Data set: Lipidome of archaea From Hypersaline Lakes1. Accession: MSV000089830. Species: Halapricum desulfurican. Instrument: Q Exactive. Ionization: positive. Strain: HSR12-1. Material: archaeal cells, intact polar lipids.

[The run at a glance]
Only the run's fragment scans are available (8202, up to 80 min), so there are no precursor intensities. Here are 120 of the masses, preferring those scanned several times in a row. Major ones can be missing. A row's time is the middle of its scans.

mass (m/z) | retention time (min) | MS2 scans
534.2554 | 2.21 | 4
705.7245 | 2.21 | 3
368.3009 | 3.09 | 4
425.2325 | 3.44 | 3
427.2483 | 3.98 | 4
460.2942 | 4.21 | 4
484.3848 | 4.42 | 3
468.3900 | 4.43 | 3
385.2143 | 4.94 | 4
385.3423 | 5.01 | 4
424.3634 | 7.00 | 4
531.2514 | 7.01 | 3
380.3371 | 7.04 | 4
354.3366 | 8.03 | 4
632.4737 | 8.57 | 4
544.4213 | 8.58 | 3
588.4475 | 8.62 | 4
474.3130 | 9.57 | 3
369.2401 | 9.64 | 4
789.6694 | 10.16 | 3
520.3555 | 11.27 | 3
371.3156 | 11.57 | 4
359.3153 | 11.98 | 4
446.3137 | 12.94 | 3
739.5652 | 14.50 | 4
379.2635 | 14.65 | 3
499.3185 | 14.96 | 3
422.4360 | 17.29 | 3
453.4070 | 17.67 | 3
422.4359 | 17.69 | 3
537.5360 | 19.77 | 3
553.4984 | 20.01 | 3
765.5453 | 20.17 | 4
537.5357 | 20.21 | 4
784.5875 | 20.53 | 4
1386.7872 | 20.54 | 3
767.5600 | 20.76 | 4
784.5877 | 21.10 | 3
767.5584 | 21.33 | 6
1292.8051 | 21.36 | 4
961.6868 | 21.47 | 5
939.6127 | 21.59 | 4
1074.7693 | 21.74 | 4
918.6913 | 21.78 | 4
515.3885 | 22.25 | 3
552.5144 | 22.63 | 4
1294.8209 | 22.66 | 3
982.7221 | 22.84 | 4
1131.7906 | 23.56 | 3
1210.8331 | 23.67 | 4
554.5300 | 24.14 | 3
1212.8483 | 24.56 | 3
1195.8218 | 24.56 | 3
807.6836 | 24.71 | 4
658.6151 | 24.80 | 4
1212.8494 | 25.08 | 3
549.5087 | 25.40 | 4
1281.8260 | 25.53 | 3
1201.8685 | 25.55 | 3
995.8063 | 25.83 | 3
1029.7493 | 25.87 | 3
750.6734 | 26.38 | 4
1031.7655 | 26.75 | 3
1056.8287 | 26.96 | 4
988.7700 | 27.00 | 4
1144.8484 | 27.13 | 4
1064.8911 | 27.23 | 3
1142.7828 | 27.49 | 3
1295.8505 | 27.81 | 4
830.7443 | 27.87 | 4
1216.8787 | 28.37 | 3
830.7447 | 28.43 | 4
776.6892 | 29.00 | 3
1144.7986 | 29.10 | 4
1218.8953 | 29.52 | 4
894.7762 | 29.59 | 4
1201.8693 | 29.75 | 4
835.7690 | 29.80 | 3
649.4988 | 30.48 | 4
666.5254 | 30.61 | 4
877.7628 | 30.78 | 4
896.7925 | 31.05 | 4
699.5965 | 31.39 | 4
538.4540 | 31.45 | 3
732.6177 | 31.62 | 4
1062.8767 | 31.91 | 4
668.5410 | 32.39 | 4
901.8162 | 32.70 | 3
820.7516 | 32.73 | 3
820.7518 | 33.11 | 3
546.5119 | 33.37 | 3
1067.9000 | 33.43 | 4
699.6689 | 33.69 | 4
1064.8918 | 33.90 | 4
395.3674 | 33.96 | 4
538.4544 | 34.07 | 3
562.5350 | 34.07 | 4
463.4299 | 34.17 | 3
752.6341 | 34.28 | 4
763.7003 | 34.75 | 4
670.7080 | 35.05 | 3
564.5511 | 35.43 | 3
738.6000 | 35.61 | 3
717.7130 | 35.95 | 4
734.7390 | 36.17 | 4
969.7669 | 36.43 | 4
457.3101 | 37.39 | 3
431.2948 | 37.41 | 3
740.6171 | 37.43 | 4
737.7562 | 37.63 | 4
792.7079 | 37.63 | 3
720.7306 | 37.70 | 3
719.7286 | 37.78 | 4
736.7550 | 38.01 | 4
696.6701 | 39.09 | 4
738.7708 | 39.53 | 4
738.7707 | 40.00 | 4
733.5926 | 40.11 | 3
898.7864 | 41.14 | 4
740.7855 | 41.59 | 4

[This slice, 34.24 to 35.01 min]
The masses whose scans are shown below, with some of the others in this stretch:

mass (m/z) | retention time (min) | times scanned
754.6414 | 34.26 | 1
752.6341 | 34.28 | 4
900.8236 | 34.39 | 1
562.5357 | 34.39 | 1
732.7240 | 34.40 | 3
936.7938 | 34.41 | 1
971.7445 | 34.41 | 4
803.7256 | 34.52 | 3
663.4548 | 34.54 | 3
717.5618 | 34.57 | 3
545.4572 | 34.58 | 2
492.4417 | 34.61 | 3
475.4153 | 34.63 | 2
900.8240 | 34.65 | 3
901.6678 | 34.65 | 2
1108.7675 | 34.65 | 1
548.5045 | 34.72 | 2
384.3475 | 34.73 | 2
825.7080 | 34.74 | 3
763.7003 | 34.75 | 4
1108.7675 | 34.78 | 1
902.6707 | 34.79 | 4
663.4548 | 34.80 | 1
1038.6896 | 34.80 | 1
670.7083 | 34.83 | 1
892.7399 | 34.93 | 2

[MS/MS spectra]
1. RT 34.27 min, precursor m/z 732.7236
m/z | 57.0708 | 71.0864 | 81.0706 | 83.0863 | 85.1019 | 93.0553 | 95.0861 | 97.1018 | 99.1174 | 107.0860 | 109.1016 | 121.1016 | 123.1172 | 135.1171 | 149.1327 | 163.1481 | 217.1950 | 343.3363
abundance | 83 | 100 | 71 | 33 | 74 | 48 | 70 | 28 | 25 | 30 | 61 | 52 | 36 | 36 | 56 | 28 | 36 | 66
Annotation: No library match. No formula scored well. Small ions: 149.1327 C11H17+, 135.1171 C10H15+, 123.1172 C9H15+, 121.1016 C9H13+, 109.1016 C8H13+, 107.0860 C8H11+, 99.1174 C7H15+, 97.1018 C7H13+, 95.0861 C7H11+, 93.0553 C3H9O3+, 85.1019 C6H13+, 83.0863 C6H11+, 81.0706 C6H9+.

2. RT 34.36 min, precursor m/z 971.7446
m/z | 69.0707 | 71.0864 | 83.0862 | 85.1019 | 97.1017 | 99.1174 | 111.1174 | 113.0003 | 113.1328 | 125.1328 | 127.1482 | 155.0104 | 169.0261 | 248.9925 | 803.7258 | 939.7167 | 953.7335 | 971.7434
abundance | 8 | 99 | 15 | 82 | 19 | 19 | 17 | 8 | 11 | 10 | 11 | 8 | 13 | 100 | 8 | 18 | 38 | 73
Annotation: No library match. No formula scored well. Small ions: 127.1482 C9H19+, 125.1328 C9H17+, 113.1328 C8H17+, 111.1174 C8H15+, 99.1174 C7H15+, 97.1017 C7H13+, 85.1019 C6H13+, 83.0862 C6H11+, 71.0864 C5H11+.

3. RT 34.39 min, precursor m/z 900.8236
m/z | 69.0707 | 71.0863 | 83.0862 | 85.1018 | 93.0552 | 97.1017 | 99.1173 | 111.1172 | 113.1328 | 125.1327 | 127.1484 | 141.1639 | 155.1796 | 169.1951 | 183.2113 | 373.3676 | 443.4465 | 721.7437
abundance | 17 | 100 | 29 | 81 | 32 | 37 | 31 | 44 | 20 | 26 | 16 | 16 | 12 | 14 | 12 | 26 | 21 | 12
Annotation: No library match. No formula scored well. Small ions: 127.1484 C9H19+, 125.1327 C9H17+, 113.1328 C8H17+, 111.1172 C8H15+, 99.1173 C7H15+, 97.1017 C7H13+, 93.0552 C3H9O3+, 85.1018 C6H13+, 83.0862 C6H11+, 71.0863 C5H11+.

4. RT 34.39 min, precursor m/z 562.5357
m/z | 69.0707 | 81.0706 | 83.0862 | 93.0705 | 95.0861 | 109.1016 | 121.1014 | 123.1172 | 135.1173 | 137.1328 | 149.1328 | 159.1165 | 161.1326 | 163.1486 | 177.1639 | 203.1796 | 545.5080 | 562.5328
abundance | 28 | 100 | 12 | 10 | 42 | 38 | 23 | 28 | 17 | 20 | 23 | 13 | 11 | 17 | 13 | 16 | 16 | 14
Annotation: Ion formula C40H68N+; adduct and structure open. Estimated probability 0.96.
Assigned peaks: 69.0707: C5H9+ | 81.0706: C6H9+ | 83.0862: C6H11+ | 93.0705: C7H9+ | 95.0861: C7H11+ | 109.1016: C8H13+ | 121.1014: C9H13+ | 123.1172: C9H15+ | 135.1173: C10H15+ | 137.1328: C10H17+ | 149.1328: C11H17+ | 161.1326: C12H17+ | 163.1486: C12H19+ | 177.1639: C13H21+ | 203.1796: C15H23+ | 562.5328: precursor

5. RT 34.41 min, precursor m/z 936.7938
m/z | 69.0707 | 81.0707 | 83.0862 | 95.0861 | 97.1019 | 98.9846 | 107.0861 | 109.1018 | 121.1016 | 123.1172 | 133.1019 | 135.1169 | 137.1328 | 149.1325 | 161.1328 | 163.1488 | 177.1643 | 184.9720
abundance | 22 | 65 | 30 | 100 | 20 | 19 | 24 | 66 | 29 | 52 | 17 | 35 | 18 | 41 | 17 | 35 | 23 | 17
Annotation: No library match. No formula scored well. Small ions: 163.1488 C12H19+, 161.1328 C12H17+, 137.1328 C10H17+, 133.1019 C10H13+, 123.1172 C9H15+, 121.1016 C9H13+, 109.1018 C8H13+, 107.0861 C8H11+, 97.1019 C7H13+, 95.0861 C7H11+, 83.0862 C6H11+, 81.0707 C6H9+.

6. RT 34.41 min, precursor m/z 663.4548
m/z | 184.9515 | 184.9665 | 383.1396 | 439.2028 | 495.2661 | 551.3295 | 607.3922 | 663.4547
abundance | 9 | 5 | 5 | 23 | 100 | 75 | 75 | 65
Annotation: Putatively Tris(2,4-di-tert-butylphenyl)phosphate (C42H63O4P, [M+H]+): CC(C)(C)c1ccc(OP(=O)(Oc2ccc(C(C)(C)C)cc2C(C)(C)C)Oc2ccc(C(C)(C)C)cc2C(C)(C)C)c(C(C)(C)C)c1.
Assigned peaks: 551.3295: C34H48O4P+ | 607.3922: C38H56O4P+ (C4H8 lost) | 663.4547: precursor

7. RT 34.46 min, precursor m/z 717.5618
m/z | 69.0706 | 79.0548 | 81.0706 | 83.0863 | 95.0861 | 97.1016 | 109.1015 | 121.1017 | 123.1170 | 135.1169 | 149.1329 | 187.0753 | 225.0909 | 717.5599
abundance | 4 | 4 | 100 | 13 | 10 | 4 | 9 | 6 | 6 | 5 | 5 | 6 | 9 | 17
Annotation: Ion formula C51H73O2+; adduct and structure open. Estimated probability 0.95. Class: Prenol lipids.
Assigned peaks: 69.0706: C5H9+ | 79.0548: C6H7+ | 81.0706: C6H9+ | 83.0863: C6H11+ | 95.0861: C7H11+ | 97.1016: C7H13+ | 109.1015: C8H13+ | 121.1017: C9H13+ | 123.1170: C9H15+ | 135.1169: C10H15+ | 149.1329: C11H17+ | 187.0753: C12H11O2+ | 717.5599: precursor

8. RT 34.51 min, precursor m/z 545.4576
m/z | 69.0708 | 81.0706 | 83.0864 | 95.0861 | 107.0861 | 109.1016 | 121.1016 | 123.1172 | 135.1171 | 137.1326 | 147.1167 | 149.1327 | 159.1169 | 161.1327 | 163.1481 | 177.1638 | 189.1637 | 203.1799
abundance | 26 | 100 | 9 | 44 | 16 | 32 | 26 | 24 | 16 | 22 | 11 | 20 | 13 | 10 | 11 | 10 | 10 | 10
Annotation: Tentative composition C35H61O4+. Estimated probability 0.70.
Assigned peaks: 69.0708: C5H9+ | 81.0706: C6H9+ | 83.0864: C6H11+ | 95.0861: C7H11+ | 107.0861: C8H11+ | 109.1016: C8H13+ | 121.1016: C9H13+ | 123.1172: C9H15+ | 135.1171: C10H15+ | 137.1326: C10H17+ | 147.1167: C11H15+ | 149.1327: C11H17+ | 159.1169: C12H15+ | 161.1327: C12H17+ | 163.1481: C12H19+ | 177.1638: C13H21+ | 203.1799: C15H23+

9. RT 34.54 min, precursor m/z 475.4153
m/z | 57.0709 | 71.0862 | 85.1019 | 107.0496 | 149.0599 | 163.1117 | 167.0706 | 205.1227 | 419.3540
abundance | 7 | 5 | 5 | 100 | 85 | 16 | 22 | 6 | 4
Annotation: Ion formula C31H55O3+; adduct and structure open. Estimated probability 1.00. Class: Fatty Acyls.
Assigned peaks: 57.0709: C4H9+ | 71.0862: C5H11+ | 85.1019: C6H13+ | 107.0496: C7H7O+ | 149.0599: C9H9O2+ | 163.1117: C11H15O+ | 167.0706: C9H11O3+ | 205.1227: C13H17O2+ | 419.3540: C27H47O3+ (C4H8 lost)

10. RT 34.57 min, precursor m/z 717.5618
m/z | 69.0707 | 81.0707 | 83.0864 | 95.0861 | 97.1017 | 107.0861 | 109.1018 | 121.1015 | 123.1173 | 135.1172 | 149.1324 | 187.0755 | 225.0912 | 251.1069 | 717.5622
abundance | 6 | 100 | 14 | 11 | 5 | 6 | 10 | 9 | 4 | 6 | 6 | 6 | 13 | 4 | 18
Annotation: Ion formula C51H73O2+; adduct and structure open. Estimated probability 0.95.
Assigned peaks: 69.0707: C5H9+ | 81.0707: C6H9+ | 83.0864: C6H11+ | 95.0861: C7H11+ | 97.1017: C7H13+ | 107.0861: C8H11+ | 109.1018: C8H13+ | 121.1015: C9H13+ | 123.1173: C9H15+ | 135.1172: C10H15+ | 149.1324: C11H17+ | 187.0755: C12H11O2+ | 225.0912: C15H13O2+ | 251.1069: C17H15O2+ | 717.5622: precursor

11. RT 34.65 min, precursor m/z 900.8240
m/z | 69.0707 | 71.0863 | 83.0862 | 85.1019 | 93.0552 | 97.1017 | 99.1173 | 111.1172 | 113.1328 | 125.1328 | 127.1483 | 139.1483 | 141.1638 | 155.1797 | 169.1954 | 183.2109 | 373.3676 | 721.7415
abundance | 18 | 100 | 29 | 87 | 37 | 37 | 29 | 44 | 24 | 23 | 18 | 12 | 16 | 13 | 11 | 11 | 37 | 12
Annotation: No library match. No formula scored well. Small ions: 169.1954 C12H25+, 155.1797 C11H23+, 139.1483 C10H19+, 127.1483 C9H19+, 125.1328 C9H17+, 113.1328 C8H17+, 111.1172 C8H15+, 99.1173 C7H15+, 97.1017 C7H13+, 93.0552 C3H9O3+, 85.1019 C6H13+, 83.0862 C6H11+, 71.0863 C5H11+, 69.0707 C5H9+.

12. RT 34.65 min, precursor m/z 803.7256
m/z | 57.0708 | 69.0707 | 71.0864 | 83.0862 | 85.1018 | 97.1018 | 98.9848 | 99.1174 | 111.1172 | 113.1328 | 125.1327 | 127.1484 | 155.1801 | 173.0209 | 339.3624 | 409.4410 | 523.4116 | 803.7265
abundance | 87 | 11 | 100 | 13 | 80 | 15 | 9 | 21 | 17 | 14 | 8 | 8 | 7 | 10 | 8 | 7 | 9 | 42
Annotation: Tentative composition C48H100O6P+. Estimated probability 0.56.
Assigned peaks: 57.0708: C4H9+ | 69.0707: C5H9+ | 71.0864: C5H11+ | 83.0862: C6H11+ | 85.1018: C6H13+ | 97.1018: C7H13+ | 98.9848: H4O4P+ | 99.1174: C7H15+ | 111.1172: C8H15+ | 113.1328: C8H17+ | 125.1327: C9H17+ | 127.1484: C9H19+ | 155.1801: C11H23+ | 173.0209: C3H10O6P+ | 803.7265: precursor

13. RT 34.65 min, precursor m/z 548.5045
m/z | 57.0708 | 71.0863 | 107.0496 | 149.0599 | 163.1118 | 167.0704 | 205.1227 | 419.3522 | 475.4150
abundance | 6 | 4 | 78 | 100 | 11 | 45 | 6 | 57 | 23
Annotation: [M+NH4]+ of C35H62O3; probably Irganox 1076, CCCCCCCCCCCCCCCCCCOC(=O)CCc1cc(C(C)(C)C)c(O)c(C(C)(C)C)c1 or a near isomer. Estimated probability 0.73. Class: Fatty Acyls.
Assigned peaks: 57.0708: C4H9+ | 71.0863: C5H11+ | 107.0496: C7H7O+ | 149.0599: C9H9O2+ | 163.1118: C11H15O+ | 167.0704: C9H11O3+ | 205.1227: C13H17O2+

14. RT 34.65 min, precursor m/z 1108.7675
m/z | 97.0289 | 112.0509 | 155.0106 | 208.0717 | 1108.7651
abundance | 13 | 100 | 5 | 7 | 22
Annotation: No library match. No formula scored well. Small ions: 112.0509 C4H6N3O+, 97.0289 C5H5O2+.

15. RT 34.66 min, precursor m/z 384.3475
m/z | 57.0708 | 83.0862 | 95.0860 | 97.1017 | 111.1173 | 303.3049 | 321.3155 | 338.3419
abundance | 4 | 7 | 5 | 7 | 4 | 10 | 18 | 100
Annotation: Ion formula C23H46NO3+; adduct and structure open.

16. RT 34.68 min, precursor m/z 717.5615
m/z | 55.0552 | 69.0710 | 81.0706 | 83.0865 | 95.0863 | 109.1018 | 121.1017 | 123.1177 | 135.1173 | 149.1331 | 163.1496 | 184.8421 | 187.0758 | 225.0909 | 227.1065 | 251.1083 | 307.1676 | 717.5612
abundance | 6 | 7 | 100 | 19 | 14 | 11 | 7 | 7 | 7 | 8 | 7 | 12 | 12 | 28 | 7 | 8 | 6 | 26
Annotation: C51H73O2+; most likely C51H72O2 as [M+H]+. No structure assigned. Estimated probability 0.82.
Assigned peaks: 55.0552: C4H7+ | 69.0710: C5H9+ | 81.0706: C6H9+ | 83.0865: C6H11+ | 95.0863: C7H11+ | 109.1018: C8H13+ | 121.1017: C9H13+ | 123.1177: C9H15+ | 135.1173: C10H15+ | 149.1331: C11H17+ | 163.1496: C12H19+ | 187.0758: C12H11O2+ | 251.1083: C17H15O2+ | 717.5612: precursor
Candidates for C51H72O2 [M+H]+, with the chance of each: MK-8, CC(C)=CCCC(C)=CCCC(C)=CCCC(C)=CCCC(C)=CCCC(C)=CCCC(C)=CCCC(C)=CCC1=C(C)C(=O)c2ccccc2C1=O 0.21 | CCC(C)=CCCC(C)=CCCC(C)=CCCC(C)=CCCC(C)=CCCC(C)=CCCC(C)=CCCC(C)=CCC1=CC(=O)c2ccccc2C1=O 0.11 | other 0.68

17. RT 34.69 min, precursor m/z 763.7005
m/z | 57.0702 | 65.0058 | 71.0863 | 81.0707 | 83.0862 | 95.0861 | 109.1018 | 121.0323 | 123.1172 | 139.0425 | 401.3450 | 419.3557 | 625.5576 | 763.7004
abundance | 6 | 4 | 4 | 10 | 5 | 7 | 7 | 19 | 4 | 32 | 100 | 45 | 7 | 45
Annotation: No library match. No formula scored well. Small ions: 109.1018 C8H13+, 95.0861 C7H11+, 81.0707 C6H9+, 57.0702 C4H9+.

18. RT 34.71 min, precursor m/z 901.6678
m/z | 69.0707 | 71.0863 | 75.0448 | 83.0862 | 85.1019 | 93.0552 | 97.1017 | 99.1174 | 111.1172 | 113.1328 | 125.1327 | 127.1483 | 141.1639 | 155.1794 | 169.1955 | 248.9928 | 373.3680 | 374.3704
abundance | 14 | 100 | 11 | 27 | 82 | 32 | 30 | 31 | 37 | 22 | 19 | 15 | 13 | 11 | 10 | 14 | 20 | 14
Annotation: C47H99O11P2+; most likely C47H98O11P2 as [M+H]+. No structure assigned. Estimated probability 0.71.
Assigned peaks: 69.0707: C5H9+ | 71.0863: C5H11+ | 75.0448: C3H7O2+ | 83.0862: C6H11+ | 85.1019: C6H13+ | 93.0552: C3H9O3+ | 97.1017: C7H13+ | 99.1174: C7H15+ | 111.1172: C8H15+ | 113.1328: C8H17+ | 125.1327: C9H17+ | 127.1483: C9H19+ | 141.1639: C10H21+ | 155.1794: C11H23+ | 169.1955: C12H25+ | 248.9928: C4H11O8P2+
Candidates for C47H98O11P2 [M+H]+, with the chance of each: PGP-Me, COP(=O)(O)OCC(O)COP(=O)(O)OCC(COCCC(C)CCCC(C)CCCC(C)CCCC(C)C)OCCC(C)CCCC(C)CCCC(C)CCCC(C)C 0.19 | other 0.81

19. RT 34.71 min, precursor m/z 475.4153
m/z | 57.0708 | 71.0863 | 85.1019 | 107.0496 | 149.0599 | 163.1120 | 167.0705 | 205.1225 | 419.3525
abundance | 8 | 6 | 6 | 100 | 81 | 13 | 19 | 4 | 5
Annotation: [M+H]+ of C31H54O3; probably octadecyl 3-(3-tert-butyl-4-hydroxyphenyl)propanoate, CCCCCCCCCCCCCCCCCCOC(=O)CCc1ccc(O)c(C(C)(C)C)c1 or a near isomer. Estimated probability 0.71.
Assigned peaks: 57.0708: C4H9+ | 71.0863: C5H11+ | 85.1019: C6H13+ | 107.0496: C7H7O+ | 149.0599: C9H9O2+ | 163.1120: C11H15O+ | 167.0705: C9H11O3+ | 205.1225: C13H17O2+

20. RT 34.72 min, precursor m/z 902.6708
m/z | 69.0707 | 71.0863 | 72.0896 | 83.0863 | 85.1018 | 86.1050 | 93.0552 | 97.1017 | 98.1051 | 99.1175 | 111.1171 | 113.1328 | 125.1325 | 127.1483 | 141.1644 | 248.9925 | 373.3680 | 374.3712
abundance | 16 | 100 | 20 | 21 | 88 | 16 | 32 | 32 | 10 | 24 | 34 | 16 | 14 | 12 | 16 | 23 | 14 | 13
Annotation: Tentative composition C47H99O11P2+. What was isolated is the M+1 isotope of that ion. Estimated probability 0.69.

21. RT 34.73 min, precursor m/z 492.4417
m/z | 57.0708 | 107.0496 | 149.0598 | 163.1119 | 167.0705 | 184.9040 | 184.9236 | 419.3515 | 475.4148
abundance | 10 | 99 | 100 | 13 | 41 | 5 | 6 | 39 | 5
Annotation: [M+NH4]+ of C31H54O3; a weak lead is octadecyl 3-(3-tert-butyl-4-hydroxyphenyl)propanoate, CCCCCCCCCCCCCCCCCCOC(=O)CCc1ccc(O)c(C(C)(C)C)c1 or something close to it. Estimated probability 0.52.
Assigned peaks: 57.0708: C4H9+ | 107.0496: C7H7O+ | 149.0598: C9H9O2+ | 163.1119: C11H15O+ | 167.0705: C9H11O3+
Candidates for C31H54O3 [M+NH4]+, with the chance of each: octadecyl 3-(3-tert-butyl-4-hydroxyphenyl)propanoate, CCCCCCCCCCCCCCCCCCOC(=O)CCc1ccc(O)c(C(C)(C)C)c1 0.41 | tetradecyl 3-(3,5-ditert-butyl-4-hydroxyphenyl)propanoate, CCCCCCCCCCCCCCOC(=O)CCc1cc(C(C)(C)C)c(O)c(C(C)(C)C)c1 0.04 | other 0.55

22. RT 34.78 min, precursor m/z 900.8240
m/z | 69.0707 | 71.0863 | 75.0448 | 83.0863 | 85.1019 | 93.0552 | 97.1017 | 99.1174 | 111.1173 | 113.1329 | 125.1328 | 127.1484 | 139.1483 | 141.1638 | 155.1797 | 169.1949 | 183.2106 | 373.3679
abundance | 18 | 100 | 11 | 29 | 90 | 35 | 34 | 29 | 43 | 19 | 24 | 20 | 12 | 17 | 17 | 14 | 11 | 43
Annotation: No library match. No formula scored well. Small ions: 155.1797 C11H23+, 139.1483 C10H19+, 127.1484 C9H19+, 125.1328 C9H17+, 113.1329 C8H17+, 111.1173 C8H15+, 99.1174 C7H15+, 97.1017 C7H13+, 93.0552 C3H9O3+, 85.1019 C6H13+, 83.0863 C6H11+, 75.0448 C3H7O2+, 71.0863 C5H11+.

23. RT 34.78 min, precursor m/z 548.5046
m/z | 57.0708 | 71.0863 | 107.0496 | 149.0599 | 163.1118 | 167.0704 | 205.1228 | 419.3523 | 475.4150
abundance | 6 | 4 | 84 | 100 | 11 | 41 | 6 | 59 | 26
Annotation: [M+NH4]+ of C35H62O3; probably Irganox 1076, CCCCCCCCCCCCCCCCCCOC(=O)CCc1cc(C(C)(C)C)c(O)c(C(C)(C)C)c1 or a near isomer. Estimated probability 0.73.
Assigned peaks: 57.0708: C4H9+ | 71.0863: C5H11+ | 107.0496: C7H7O+ | 149.0599: C9H9O2+ | 163.1118: C11H15O+ | 167.0704: C9H11O3+ | 205.1228: C13H17O2+

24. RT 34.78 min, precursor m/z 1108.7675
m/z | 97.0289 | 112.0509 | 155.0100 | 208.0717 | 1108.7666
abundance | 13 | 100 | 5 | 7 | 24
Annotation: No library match. No formula scored well. Small ions: 112.0509 C4H6N3O+, 97.0289 C5H5O2+.

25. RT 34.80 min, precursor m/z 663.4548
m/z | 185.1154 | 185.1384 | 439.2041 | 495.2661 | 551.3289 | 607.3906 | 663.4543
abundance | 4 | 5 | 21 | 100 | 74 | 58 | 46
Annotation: Tentative composition C42H64O4P+. The call may need more than this one scan.

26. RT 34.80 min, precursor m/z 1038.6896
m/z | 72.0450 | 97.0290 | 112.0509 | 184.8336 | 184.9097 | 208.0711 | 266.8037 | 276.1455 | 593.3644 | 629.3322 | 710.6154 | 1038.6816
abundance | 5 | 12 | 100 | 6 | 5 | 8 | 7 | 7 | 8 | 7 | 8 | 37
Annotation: [M+H]+ of C52H101N3O13P2; a weak lead is CDP-2,3-bis-O-(phytanyl)-glycerol, CC(C)CCCC(C)CCCC(C)CCCC(C)CCOCC(COP(=O)(O)OP(=O)(O)OCC1OC(n2ccc(N)nc2=O)C(O)C1O)OCCC(C)CCCC(C)CCCC(C)CCCC(C)C or something close to it. Estimated probability 0.51.
Assigned peaks: 72.0450: C3H6NO+ | 97.0290: C5H5O2+ | 112.0509: C4H6N3O+ | 276.1455: C12H22NO6+ | 1038.6816: precursor
Candidates for C52H101N3O13P2 [M+H]+, with the chance of each: CDP-2,3-bis-O-(phytanyl)-glycerol, CC(C)CCCC(C)CCCC(C)CCCC(C)CCOCC(COP(=O)(O)OP(=O)(O)OCC1OC(n2ccc(N)nc2=O)C(O)C1O)OCCC(C)CCCC(C)CCCC(C)CCCC(C)C 0.34 | other 0.66

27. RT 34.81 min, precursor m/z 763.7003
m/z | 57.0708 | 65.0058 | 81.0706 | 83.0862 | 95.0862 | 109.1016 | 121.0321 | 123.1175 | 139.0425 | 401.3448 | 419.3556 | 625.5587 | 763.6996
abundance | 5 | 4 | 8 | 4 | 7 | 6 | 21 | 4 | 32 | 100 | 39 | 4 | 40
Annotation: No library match. No formula scored well. Small ions: 109.1016 C8H13+, 95.0862 C7H11+, 81.0706 C6H9+.

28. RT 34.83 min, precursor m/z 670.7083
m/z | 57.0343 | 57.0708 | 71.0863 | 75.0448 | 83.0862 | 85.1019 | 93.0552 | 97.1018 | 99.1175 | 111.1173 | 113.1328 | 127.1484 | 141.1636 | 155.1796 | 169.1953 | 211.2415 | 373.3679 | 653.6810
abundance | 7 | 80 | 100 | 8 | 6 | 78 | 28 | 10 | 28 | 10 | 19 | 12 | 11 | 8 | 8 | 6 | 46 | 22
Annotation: [M+NH4]+ of C43H88O3; a weak lead is Archaeol, CC(C)CCCC(C)CCCC(C)CCCC(C)CCOCC(CO)OCCC(C)CCCC(C)CCCC(C)CCCC(C)C or something close to it. Estimated probability 0.51. Class: Prenol lipids.
Assigned peaks: 57.0343: C3H5O+ | 57.0708: C4H9+ | 71.0863: C5H11+ | 75.0448: C3H7O2+ | 83.0862: C6H11+ | 85.1019: C6H13+ | 93.0552: C3H9O3+ | 97.1018: C7H13+ | 99.1175: C7H15+ | 111.1173: C8H15+ | 113.1328: C8H17+ | 127.1484: C9H19+ | 141.1636: C10H21+ | 155.1796: C11H23+ | 169.1953: C12H25+
Candidates for C43H88O3 [M+NH4]+, with the chance of each: Archaeol, CC(C)CCCC(C)CCCC(C)CCCC(C)CCOCC(CO)OCCC(C)CCCC(C)CCCC(C)CCCC(C)C 0.38 | other 0.62

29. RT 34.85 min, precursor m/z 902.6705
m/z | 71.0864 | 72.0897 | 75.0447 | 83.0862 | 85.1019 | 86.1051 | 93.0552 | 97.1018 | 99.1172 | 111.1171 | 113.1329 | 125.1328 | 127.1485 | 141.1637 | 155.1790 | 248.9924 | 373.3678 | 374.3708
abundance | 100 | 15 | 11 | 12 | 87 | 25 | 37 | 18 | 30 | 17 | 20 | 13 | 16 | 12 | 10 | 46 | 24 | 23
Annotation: C47H99O11P2+; most likely C47H98O11P2 as [M+H]+. No structure assigned. What was isolated is the M+1 isotope of that ion. Estimated probability 0.74.

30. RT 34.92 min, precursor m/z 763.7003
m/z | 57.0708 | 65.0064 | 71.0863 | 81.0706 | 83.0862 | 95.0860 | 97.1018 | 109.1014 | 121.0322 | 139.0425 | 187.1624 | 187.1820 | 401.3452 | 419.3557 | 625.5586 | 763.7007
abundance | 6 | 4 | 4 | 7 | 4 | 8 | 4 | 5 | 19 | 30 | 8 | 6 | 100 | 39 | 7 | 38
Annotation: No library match. No formula scored well. Small ions: 109.1014 C8H13+, 95.0860 C7H11+, 81.0706 C6H9+.

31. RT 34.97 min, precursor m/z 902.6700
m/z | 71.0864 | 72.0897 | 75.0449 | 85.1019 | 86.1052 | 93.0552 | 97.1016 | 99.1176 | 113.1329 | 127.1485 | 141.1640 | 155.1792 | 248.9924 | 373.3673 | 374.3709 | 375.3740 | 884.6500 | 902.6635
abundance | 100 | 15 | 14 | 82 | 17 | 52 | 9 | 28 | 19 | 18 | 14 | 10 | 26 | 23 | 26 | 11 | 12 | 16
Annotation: Tentative composition C47H99O11P2+. What was isolated is the M+1 isotope of that ion. Estimated probability 0.69.

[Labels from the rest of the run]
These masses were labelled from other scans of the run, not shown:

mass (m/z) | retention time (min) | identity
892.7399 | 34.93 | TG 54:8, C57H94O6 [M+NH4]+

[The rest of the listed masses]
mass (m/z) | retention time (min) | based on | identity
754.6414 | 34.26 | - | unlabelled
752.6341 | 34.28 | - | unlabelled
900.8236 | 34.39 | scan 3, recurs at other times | unlabelled (perhaps background, or a peak's tail)
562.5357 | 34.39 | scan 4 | C40H68N+
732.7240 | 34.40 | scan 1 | unlabelled
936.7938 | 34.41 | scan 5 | unlabelled
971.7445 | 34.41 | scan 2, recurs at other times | unlabelled (perhaps background, or a peak's tail)
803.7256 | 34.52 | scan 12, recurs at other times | tentatively C48H100O6P+ (perhaps background, or a peak's tail)
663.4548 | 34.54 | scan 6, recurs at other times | putatively Tris(2,4-di-tert-butylphenyl)phosphate, C42H63O4P [M+H]+, usually a lab contaminant (perhaps background, or a peak's tail)
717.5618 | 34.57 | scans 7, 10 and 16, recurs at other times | probably C51H72O2 [M+H]+ (perhaps background, or a peak's tail)
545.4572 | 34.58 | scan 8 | tentatively C35H61O4+
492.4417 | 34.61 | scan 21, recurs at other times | tentatively octadecyl 3-(3-tert-butyl-4-hydroxyphenyl)propanoate or an isomer, C31H54O3 [M+NH4]+, usually a lab contaminant (perhaps background, or a peak's tail)
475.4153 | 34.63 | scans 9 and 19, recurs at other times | likely octadecyl 3-(3-tert-butyl-4-hydroxyphenyl)propanoate or an isomer, C31H54O3 [M+H]+, usually a lab contaminant (perhaps background, or a peak's tail)
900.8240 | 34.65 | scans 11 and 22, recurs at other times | unlabelled (perhaps background, or a peak's tail)
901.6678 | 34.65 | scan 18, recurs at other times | probably C47H98O11P2 [M+H]+ (perhaps background, or a peak's tail)
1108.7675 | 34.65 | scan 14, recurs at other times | unlabelled (perhaps background, or a peak's tail)
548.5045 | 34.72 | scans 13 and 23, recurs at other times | likely Irganox 1076 or an isomer, C35H62O3 [M+NH4]+, usually a lab contaminant (perhaps background, or a peak's tail)
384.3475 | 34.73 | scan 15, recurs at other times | probably C23H46NO3+ (perhaps background, or a peak's tail)
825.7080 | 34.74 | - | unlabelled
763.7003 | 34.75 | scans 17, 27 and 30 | unlabelled
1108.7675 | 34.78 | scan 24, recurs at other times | unlabelled (perhaps background, or a peak's tail)
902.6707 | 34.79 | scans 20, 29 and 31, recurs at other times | perhaps an isotope peak of C47H99O11P2+ (perhaps background, or a peak's tail)
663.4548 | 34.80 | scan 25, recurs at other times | tentatively C42H64O4P+ (perhaps background, or a peak's tail)
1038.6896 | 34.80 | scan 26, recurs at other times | tentatively CDP-2,3-bis-O-(phytanyl)-glycerol or an isomer, C52H101N3O13P2 [M+H]+ (perhaps background, or a peak's tail)
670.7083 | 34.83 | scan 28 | tentatively Archaeol or an isomer, C43H88O3 [M+NH4]+